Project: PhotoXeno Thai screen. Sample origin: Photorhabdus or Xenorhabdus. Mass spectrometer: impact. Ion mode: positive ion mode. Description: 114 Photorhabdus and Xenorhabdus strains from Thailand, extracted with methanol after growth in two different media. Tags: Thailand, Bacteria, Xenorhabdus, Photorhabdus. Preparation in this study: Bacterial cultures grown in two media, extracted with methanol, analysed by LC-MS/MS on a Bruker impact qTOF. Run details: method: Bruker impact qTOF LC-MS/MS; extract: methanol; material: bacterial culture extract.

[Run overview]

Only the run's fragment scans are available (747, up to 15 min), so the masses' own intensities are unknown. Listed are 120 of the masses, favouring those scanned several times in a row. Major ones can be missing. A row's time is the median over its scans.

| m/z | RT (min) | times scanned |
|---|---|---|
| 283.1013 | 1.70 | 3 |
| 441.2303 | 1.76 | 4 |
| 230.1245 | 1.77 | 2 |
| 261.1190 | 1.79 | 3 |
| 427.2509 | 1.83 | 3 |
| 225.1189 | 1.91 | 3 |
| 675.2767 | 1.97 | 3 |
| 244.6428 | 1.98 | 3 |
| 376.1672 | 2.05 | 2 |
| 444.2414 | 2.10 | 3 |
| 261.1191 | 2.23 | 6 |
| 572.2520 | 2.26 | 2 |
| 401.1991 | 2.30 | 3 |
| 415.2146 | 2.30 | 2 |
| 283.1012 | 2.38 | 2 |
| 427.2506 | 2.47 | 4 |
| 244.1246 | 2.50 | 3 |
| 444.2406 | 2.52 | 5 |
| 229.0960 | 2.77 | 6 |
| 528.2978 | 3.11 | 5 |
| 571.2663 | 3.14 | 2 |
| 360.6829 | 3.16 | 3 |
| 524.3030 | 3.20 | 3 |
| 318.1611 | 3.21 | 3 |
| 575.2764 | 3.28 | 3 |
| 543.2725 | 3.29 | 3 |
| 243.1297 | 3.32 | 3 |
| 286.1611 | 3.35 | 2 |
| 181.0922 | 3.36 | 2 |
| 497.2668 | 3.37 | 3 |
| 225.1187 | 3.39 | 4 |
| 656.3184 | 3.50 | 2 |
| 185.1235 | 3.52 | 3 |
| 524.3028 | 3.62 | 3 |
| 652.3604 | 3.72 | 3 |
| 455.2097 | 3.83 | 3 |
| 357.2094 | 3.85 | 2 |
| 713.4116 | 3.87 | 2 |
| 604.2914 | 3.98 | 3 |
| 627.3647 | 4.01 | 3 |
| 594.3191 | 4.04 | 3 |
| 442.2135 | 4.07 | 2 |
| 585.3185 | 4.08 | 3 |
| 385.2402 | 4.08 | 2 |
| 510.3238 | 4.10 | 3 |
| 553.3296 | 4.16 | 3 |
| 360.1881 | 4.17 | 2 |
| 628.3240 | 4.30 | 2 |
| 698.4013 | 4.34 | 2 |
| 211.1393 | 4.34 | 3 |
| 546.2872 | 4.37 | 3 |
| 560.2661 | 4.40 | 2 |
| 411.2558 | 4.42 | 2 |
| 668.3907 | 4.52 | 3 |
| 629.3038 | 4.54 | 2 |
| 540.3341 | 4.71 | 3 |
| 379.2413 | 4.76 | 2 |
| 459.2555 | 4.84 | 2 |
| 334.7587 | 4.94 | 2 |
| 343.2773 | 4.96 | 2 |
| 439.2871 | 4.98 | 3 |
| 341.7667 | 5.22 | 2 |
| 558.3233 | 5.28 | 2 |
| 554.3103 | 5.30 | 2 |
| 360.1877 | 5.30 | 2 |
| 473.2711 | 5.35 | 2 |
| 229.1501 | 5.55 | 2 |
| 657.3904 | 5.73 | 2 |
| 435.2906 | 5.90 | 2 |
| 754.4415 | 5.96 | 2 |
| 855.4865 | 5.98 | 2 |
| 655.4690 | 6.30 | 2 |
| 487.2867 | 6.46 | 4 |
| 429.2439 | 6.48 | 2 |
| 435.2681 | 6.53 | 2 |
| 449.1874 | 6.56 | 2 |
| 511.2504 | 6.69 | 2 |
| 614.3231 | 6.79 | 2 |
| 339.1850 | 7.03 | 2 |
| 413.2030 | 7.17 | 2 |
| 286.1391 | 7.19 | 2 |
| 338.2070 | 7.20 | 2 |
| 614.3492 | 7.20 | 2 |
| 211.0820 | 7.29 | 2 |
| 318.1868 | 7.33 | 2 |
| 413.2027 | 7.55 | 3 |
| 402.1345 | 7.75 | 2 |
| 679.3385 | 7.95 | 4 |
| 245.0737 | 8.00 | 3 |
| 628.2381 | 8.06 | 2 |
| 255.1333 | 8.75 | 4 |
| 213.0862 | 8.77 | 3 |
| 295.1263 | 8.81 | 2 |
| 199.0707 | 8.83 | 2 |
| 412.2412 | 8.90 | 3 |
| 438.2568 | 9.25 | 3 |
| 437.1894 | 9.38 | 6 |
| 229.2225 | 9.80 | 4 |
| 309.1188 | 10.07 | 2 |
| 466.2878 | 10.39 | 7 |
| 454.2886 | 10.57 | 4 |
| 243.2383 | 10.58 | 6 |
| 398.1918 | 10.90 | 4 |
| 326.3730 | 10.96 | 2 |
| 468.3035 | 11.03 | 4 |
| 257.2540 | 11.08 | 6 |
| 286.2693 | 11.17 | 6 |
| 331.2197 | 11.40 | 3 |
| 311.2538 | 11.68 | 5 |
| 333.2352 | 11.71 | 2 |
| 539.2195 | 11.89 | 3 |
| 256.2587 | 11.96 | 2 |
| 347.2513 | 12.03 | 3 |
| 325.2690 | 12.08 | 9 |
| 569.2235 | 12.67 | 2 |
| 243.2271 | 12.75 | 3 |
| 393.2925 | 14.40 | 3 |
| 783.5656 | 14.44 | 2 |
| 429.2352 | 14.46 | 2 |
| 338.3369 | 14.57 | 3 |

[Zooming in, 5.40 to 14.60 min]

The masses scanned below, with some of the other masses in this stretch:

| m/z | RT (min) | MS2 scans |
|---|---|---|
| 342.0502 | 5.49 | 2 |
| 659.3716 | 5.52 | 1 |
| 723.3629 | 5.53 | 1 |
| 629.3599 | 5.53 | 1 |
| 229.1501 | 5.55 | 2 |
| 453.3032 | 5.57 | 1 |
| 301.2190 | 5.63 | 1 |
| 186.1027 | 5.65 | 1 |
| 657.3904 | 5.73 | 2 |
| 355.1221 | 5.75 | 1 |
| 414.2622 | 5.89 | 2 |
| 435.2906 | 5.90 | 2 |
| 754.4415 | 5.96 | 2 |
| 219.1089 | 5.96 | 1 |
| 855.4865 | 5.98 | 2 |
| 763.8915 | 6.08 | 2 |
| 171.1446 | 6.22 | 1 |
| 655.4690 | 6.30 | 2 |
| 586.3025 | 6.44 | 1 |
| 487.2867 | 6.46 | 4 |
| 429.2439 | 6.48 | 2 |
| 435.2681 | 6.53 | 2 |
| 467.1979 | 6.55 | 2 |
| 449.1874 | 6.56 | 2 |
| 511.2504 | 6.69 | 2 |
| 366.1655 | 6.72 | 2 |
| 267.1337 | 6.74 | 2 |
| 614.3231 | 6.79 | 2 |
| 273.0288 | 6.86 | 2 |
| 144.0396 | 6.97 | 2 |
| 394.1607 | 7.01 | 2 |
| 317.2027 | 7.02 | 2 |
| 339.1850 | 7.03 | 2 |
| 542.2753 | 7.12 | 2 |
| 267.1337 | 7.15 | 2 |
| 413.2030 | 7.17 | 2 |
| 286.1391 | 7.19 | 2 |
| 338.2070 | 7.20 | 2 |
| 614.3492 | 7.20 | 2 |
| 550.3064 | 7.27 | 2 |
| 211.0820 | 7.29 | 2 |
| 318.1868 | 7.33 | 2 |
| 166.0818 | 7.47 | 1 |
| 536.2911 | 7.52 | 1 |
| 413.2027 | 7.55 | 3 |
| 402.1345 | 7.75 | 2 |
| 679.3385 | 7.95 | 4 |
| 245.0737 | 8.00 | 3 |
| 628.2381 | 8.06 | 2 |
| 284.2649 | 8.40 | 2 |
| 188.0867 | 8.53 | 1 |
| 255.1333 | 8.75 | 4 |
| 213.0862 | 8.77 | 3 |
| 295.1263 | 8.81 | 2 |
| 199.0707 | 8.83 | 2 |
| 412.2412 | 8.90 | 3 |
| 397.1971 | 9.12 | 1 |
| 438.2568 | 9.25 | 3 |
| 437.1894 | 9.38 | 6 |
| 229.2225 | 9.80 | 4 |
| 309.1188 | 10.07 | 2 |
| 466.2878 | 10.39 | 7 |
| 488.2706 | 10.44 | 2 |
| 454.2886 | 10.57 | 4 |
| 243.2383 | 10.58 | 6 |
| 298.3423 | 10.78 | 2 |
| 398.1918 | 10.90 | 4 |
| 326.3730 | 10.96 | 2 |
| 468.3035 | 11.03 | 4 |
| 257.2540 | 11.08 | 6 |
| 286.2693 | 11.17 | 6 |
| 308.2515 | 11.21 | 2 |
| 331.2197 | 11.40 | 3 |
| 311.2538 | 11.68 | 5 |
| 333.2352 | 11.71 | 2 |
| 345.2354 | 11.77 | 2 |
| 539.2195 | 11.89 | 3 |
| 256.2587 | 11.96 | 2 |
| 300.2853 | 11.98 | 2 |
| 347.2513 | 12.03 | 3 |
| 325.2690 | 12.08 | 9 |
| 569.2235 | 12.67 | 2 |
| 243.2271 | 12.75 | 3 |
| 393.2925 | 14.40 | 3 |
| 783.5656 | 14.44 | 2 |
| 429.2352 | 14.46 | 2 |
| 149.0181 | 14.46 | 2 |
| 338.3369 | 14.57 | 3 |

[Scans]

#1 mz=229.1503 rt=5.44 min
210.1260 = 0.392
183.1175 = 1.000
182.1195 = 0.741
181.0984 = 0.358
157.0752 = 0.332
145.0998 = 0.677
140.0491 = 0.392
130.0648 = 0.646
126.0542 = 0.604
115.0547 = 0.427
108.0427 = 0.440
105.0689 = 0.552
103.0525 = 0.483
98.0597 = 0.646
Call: Tentative composition C11H21N2O3+. Possibly formed in the source. Much of the strong signal is not assigned to this ion.

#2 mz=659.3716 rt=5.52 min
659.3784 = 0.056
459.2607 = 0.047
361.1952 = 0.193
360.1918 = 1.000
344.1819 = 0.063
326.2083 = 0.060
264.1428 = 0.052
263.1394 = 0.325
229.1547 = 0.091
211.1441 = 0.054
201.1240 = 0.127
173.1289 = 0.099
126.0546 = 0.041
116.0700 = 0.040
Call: Likely formula C33H50N6O8 ([M+H]+, ion C33H51N6O8+). Estimated probability 0.87.

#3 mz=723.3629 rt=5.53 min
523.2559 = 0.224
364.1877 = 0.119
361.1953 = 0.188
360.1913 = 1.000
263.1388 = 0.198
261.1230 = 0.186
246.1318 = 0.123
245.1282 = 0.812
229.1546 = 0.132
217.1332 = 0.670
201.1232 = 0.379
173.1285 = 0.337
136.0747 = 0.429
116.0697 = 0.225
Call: Likely formula C37H50N6O9 ([M+H]+, ion C37H51N6O9+). Estimated probability 0.79.

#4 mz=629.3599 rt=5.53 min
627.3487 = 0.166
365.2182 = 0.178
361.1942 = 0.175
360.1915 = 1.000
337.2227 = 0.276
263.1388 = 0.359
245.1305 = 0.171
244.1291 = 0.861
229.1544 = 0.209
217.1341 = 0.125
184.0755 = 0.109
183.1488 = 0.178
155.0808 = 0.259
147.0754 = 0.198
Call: Likely formula C32H48N6O7 ([M+H]+, ion C32H49N6O7+). Estimated probability 0.77.

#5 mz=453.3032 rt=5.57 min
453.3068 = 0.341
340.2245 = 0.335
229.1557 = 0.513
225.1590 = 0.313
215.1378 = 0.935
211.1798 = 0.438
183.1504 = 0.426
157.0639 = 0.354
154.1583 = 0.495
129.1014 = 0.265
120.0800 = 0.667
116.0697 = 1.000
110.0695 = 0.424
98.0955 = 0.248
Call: Likely formula C23H40N4O5 ([M+H]+, ion C23H41N4O5+). A better scan would help confirm this. Estimated probability 0.70.

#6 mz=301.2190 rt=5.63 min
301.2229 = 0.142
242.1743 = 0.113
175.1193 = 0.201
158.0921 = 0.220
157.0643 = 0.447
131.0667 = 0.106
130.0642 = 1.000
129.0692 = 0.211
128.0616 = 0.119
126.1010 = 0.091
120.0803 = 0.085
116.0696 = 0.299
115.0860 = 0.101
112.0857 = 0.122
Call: Likely formula C14H28N4O3 ([M+H]+, ion C14H29N4O3+). Estimated probability 0.72.

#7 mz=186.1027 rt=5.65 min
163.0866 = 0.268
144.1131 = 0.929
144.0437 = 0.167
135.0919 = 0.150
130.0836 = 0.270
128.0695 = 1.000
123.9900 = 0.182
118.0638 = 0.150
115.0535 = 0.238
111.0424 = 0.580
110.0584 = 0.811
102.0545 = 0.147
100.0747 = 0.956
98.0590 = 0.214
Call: Unknown.

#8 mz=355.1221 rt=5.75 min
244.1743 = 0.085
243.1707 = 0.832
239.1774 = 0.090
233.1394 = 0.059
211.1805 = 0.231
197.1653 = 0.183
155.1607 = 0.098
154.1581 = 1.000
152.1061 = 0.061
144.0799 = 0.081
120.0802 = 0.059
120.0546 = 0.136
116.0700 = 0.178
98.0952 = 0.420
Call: Ranked ion formulas (unconfirmed): C16H24N2O3PS+, score 0.12. Fragments with one fitting formula: 154.1581 C10H20N+, 116.0700 C5H10NO2+, 98.0952 C6H12N+.

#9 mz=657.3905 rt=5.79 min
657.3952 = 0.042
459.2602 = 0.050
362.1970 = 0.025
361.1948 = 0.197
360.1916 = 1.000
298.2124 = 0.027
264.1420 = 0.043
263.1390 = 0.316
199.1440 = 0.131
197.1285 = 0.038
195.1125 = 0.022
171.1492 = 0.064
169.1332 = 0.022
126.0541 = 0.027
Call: [M+H]+ of C34H52N6O7; probably CC(C)C(N)C(=O)NC(C(=O)NC(C(=O)N1CCCC1C(=O)N1CCCC1C(=O)NC(Cc1ccccc1)C(=O)O)C(C)C)C(C)C or a near isomer. Estimated probability 0.72.

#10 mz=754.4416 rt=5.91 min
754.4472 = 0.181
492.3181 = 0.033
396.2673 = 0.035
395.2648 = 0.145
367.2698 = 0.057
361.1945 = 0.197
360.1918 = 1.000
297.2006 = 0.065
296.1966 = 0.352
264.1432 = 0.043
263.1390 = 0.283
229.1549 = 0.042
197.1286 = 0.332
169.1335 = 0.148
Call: Likely formula C39H59N7O8 ([M+H]+, ion C39H60N7O8+). Estimated probability 0.89. Likely class: Polypeptides.
Candidates for C39H59N7O8 [M+H]+, with the chance of each: CC(C)C(N)C(=O)N1CCCC1C(=O)NC(C(=O)NC(C(=O)N1CCCC1C(=O)N1CCCC1C(=O)NC(Cc1ccccc1)C(=O)O)C(C)C)C(C)C (in silico): 0.12; none of these: 0.88

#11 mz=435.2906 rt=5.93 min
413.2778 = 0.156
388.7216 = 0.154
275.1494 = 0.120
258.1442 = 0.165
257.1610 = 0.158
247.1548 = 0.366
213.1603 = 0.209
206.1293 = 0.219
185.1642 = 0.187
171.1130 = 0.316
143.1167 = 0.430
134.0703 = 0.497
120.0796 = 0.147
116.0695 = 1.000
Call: Fragments with one fitting formula: 116.0695 C5H10NO2+.

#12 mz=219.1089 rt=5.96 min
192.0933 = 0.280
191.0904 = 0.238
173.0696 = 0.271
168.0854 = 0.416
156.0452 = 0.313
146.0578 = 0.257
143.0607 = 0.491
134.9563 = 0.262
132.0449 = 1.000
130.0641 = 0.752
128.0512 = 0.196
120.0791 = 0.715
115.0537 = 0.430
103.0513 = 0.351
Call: Ranked ion formulas (unconfirmed): C12H15N2O2+, score 0.42.

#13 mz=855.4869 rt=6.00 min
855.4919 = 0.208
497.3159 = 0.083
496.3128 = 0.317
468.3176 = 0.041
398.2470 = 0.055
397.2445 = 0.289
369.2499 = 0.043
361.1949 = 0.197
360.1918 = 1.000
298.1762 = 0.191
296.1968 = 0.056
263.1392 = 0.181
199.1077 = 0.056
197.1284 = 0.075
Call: Tentatively CC(C)C(NC(=O)C(NC(=O)C1CCCN1C(=O)C(N)C(C)O)C(C)C)C(=O)NC(C(=O)N1CCCC1C(=O)N1CCCC1C(=O)NC(Cc1ccccc1)C(=O)O)C(C)C or a related isomer (C43H66N8O10, [M+H]+). Estimated probability 0.62. Likely class: Polypeptides.

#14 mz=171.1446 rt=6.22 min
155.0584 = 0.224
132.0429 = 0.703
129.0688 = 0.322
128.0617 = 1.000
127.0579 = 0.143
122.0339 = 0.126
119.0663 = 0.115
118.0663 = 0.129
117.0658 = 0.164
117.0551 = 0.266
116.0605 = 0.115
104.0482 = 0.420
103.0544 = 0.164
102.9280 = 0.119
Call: No confident match or formula.

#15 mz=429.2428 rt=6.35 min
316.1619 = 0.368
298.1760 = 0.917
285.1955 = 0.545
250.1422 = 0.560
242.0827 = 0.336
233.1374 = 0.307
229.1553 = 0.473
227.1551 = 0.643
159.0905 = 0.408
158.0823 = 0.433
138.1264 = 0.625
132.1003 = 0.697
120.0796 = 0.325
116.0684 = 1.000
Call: Tentative composition C23H33N4O4+. A better scan would help confirm this. Estimated probability 0.57.

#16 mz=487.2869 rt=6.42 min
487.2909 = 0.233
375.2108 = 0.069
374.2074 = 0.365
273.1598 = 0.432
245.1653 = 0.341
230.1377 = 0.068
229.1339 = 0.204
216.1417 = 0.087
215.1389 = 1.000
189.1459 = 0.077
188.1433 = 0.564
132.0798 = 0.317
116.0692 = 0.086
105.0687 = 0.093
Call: Likely formula C26H38N4O5 ([M+H]+, ion C26H39N4O5+). Estimated probability 0.77.

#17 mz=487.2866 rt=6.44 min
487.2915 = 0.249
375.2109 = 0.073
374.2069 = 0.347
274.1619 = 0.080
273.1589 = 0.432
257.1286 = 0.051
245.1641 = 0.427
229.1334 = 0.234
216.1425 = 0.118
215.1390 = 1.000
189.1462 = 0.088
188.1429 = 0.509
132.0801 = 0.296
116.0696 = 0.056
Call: Likely formula C26H38N4O5 ([M+H]+, ion C26H39N4O5+). Estimated probability 0.77.

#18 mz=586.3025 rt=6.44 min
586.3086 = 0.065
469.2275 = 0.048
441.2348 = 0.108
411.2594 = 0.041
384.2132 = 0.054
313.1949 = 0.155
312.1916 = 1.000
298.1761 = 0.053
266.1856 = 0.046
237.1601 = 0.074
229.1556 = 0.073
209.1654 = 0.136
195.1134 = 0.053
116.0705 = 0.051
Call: Likely formula C26H43N5O10 ([M+H]+, ion C26H44N5O10+). Estimated probability 0.75.

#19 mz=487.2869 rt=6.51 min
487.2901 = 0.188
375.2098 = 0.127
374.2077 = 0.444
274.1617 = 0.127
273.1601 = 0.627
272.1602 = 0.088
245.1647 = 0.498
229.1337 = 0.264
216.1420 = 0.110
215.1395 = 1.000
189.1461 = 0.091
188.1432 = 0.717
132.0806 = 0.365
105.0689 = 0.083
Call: Likely formula C26H38N4O5 ([M+H]+, ion C26H39N4O5+). Estimated probability 0.76.

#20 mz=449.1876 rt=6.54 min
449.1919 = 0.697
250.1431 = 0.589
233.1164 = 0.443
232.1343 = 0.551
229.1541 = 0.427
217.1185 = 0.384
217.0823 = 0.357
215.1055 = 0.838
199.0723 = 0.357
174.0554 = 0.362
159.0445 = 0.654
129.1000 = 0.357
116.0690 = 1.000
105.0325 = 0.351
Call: Tentative composition C22H29N2O8+. A better scan would help confirm this. Estimated probability 0.72.
Candidates for C22H28N2O8 [M+H]+, with the chance of each: CC(=O)NC1CC(=O)OC1C(O)C(=O)NC(CC(C)C)C1Cc2cccc(O)c2C(=O)O1: 0.24; none of these: 0.76

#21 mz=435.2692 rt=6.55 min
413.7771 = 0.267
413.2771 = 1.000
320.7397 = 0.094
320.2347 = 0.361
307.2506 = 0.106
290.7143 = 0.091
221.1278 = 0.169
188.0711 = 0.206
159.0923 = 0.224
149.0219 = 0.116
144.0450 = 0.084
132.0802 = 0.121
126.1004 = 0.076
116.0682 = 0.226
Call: Fragments with one fitting formula: 116.0682 C5H10NO2+.

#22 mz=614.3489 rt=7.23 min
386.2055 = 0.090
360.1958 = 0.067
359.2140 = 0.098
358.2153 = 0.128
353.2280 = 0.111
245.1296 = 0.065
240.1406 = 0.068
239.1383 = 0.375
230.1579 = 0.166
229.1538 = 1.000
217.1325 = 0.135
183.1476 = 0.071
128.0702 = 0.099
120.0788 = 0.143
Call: Likely formula C32H47N5O7 ([M+H]+, ion C32H48N5O7+). A better scan would help confirm this. Estimated probability 0.90.

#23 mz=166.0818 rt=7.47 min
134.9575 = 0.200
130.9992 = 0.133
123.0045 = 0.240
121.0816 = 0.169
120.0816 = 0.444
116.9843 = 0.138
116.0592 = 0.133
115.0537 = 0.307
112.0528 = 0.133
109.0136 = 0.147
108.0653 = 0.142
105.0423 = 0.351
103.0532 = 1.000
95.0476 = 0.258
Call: Unassigned.

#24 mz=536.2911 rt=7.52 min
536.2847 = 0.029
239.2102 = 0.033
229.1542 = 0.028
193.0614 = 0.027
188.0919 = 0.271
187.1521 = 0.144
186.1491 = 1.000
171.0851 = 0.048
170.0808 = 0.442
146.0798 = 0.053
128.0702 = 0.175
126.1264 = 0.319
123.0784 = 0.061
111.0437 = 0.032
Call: Fragments with one fitting formula: 146.0798 C6H12NO3+, 126.1264 C8H16N+.

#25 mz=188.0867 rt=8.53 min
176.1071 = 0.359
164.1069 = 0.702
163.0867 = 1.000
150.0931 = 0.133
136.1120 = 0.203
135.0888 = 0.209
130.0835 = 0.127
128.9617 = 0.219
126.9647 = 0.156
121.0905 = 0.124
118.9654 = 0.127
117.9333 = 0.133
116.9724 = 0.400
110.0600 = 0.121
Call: No confident match or formula.

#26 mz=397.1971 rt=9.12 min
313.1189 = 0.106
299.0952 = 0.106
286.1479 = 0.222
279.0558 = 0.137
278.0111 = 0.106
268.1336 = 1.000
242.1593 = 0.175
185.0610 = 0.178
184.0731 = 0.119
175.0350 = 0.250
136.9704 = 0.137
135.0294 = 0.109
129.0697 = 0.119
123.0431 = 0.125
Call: Tentative composition C19H34NaO5S+. This ion alone may not settle the call. Estimated probability 0.74.

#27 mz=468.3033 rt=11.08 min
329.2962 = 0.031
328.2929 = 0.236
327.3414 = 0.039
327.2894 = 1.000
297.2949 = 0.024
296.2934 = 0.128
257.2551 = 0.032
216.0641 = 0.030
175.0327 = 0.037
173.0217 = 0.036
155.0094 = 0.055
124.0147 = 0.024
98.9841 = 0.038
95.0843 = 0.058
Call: Fragments are those of a lysophosphatidylethanolamine. Mass fits LPE 17:0, C22H46NO7P, as [M+H]+.

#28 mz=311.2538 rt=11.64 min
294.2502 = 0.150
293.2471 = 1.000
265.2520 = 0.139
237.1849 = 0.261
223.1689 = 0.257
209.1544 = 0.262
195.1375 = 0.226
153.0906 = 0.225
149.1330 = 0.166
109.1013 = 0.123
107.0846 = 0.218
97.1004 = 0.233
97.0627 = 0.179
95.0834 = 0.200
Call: Composition C19H35O3+; not identified further. Estimated probability 1.00.

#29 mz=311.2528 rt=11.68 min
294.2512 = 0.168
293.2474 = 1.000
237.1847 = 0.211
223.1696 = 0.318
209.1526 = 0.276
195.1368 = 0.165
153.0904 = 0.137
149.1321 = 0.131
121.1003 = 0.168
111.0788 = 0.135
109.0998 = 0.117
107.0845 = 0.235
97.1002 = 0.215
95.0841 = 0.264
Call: Composition C19H35O3+; not identified further. Estimated probability 1.00.

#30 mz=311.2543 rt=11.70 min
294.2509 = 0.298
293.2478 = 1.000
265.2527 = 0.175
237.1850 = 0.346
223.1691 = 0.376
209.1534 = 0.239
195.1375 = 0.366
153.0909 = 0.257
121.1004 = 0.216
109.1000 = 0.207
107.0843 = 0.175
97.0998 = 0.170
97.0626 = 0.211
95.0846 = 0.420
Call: Composition C19H35O3+; not identified further. Estimated probability 1.00.

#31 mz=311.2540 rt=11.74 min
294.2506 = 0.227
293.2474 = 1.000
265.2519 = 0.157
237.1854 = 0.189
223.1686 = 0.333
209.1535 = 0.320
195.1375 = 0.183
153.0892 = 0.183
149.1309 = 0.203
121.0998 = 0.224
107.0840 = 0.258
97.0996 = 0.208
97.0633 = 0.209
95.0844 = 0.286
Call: Composition C19H35O3+; not identified further. Estimated probability 1.00.

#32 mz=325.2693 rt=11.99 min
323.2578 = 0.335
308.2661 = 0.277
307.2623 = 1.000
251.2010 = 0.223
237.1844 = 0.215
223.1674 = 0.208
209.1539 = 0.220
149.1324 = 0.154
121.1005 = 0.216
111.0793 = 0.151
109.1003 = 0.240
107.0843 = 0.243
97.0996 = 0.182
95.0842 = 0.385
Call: Tentative composition C20H37O3+. Estimated probability 0.68.

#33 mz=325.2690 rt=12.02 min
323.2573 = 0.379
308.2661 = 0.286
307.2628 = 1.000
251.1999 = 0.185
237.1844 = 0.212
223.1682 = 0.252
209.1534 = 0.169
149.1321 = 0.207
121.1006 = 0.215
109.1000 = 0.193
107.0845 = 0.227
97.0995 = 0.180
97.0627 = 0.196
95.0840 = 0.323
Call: Likely formula C20H36O3 ([M+H]+, ion C20H37O3+). Estimated probability 0.94.

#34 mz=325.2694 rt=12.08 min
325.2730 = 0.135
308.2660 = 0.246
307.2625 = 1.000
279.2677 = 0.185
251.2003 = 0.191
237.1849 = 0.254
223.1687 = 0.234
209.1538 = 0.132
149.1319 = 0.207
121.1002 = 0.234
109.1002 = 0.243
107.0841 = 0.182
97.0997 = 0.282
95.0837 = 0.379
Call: Tentative composition C20H37O3+. Estimated probability 0.68.

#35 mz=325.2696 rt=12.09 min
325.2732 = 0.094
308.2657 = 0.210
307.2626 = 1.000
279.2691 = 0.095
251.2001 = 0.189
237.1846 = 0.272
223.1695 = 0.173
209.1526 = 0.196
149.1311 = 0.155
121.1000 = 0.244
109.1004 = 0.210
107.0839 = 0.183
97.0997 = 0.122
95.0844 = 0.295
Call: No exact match. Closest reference: Lactobacillic acid, CCCCCCC1CC1CCCCCCCCCC(=O)O ([M+H-H2O]+ 279.2682), shifted by +46.0055 (+CH2O2). Ion formula C20H37O3+. The link is tentative.

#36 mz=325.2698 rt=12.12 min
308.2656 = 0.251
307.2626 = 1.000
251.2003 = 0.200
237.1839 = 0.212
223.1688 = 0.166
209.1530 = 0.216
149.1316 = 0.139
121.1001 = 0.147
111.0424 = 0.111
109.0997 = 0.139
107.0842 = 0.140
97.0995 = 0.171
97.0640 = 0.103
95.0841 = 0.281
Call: Tentative composition C20H37O3+. Estimated probability 0.68.

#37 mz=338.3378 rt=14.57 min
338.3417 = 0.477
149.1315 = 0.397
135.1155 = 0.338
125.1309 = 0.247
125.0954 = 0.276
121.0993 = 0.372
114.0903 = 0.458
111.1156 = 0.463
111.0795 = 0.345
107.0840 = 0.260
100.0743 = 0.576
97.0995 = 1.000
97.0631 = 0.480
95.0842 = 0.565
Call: [M+H]+ of FA 22:1 amide, C22H43NO. Estimated probability 1.00.

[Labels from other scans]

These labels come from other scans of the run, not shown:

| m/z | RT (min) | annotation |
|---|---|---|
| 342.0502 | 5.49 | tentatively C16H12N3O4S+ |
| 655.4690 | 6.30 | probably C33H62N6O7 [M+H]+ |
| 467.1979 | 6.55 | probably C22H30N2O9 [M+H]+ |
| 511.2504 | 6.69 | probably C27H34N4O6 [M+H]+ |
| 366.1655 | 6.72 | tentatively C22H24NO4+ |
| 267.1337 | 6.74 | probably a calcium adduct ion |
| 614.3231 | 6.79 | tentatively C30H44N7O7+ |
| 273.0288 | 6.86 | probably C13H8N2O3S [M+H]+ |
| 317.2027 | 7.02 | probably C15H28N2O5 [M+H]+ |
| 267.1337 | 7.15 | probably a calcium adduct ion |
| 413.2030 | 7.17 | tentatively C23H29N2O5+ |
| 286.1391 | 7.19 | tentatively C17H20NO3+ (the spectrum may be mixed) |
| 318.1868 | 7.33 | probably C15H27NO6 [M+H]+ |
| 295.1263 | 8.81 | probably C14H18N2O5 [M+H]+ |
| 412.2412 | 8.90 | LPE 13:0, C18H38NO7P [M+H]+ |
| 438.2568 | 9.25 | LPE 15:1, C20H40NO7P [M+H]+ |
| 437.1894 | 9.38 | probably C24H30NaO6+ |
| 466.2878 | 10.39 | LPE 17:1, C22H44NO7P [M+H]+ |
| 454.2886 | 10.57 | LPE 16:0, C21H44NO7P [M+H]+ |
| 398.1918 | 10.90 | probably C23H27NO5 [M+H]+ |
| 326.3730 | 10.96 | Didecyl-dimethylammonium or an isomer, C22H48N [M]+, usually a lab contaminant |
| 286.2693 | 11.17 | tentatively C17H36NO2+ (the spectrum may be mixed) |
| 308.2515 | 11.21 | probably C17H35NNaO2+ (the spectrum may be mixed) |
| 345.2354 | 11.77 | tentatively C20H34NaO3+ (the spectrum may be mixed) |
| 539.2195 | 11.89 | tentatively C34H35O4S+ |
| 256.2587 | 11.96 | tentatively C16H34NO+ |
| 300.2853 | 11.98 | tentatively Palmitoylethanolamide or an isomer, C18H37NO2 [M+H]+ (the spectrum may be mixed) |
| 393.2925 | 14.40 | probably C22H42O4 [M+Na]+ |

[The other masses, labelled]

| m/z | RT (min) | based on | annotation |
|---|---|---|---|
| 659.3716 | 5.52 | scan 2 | probably C33H50N6O8 [M+H]+ |
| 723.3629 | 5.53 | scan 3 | probably C37H50N6O9 [M+H]+ |
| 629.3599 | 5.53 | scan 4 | probably C32H48N6O7 [M+H]+ |
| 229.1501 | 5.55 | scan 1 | tentatively C11H21N2O3+ (the spectrum may be mixed) |
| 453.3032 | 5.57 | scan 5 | probably C23H40N4O5 [M+H]+ |
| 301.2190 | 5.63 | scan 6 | probably C14H28N4O3 [M+H]+ |
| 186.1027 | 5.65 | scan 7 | not assigned |
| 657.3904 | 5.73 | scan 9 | likely CC(C)C(N)C(=O)NC(C(=O)NC(C(=O)N1CCCC1C(=O)N1CCCC1C(=O)NC(Cc1ccccc1)C(=O)O)C(C)C)C(C)C or an isomer, C34H52N6O7 [M+H]+ |
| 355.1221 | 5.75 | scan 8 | not assigned |
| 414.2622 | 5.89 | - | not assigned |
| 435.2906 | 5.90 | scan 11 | not assigned |
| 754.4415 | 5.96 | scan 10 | probably C39H59N7O8 [M+H]+ |
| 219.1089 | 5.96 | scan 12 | not assigned |
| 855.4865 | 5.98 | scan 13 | tentatively CC(C)C(NC(=O)C(NC(=O)C1CCCN1C(=O)C(N)C(C)O)C(C)C)C(=O)NC(C(=O)N1CCCC1C(=O)N1CCCC1C(=O)NC(Cc1ccccc1)C(=O)O)C(C)C or an isomer, C43H66N8O10 [M+H]+ |
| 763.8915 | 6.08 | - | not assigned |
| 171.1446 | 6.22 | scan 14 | not assigned |
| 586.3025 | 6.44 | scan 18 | probably C26H43N5O10 [M+H]+ |
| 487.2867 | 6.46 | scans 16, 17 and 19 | probably C26H38N4O5 [M+H]+ |
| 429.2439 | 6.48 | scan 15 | tentatively C23H33N4O4+ |
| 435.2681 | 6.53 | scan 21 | not assigned |
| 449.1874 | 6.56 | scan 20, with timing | probably [M+H-H2O]+ of the molecule that gives 467.1979 (C22H30N2O9) |
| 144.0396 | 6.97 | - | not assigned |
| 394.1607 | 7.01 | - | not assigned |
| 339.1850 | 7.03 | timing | probably [M+Na]+ of the molecule that gives 317.2027 (C15H28N2O5) |
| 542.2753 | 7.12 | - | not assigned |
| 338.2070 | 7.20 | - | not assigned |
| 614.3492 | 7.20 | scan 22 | probably C32H47N5O7 [M+H]+ |
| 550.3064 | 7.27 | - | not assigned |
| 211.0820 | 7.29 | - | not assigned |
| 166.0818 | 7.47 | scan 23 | not assigned |
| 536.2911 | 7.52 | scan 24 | not assigned |
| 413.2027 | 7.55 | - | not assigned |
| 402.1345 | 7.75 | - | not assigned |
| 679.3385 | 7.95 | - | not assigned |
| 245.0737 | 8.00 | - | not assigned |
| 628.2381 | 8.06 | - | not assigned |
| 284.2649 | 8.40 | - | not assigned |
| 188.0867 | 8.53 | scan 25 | not assigned |
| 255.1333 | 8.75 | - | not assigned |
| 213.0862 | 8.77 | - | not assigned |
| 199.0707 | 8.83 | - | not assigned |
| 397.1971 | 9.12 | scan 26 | tentatively C19H34NaO5S+ |
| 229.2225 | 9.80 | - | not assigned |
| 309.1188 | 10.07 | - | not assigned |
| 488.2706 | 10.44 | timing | probably [M+Na]+ of the molecule that gives 466.2878 (LPE 17:1) |
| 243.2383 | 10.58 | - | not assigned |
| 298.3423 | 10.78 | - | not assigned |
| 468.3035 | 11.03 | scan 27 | LPE 17:0, C22H46NO7P [M+H]+ |
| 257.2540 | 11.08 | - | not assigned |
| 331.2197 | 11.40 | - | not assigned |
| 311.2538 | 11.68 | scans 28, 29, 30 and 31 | C19H35O3+ |
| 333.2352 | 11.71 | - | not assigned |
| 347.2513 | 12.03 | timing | probably [M+Na]+ of the molecule that gives 325.2690 (C20H36O3) |
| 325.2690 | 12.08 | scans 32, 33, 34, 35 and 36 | probably C20H36O3 [M+H]+ |
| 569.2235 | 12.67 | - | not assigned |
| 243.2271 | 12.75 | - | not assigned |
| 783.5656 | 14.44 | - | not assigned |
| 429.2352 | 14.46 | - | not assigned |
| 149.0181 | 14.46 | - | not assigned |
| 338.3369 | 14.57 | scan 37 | FA 22:1 amide, C22H43NO [M+H]+, usually a lab contaminant |

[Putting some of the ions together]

- At 6.55 min, 2 masses probably come from one molecule, C22H30N2O9: 467.1979 [M+H]+ and 449.1874 [M+H-H2O]+.
- At 7.02 min, 2 masses probably come from one molecule, C15H28N2O5: 317.2027 [M+H]+ and 339.1850 [M+Na]+.
- At 10.39 min, 2 masses probably come from one molecule, LPE 17:1 (C22H44NO7P): 466.2878 [M+H]+ and 488.2706 [M+Na]+.
- At 12.08 min, 2 masses probably come from one molecule, C20H36O3: 325.2690 [M+H]+ and 347.2513 [M+Na]+.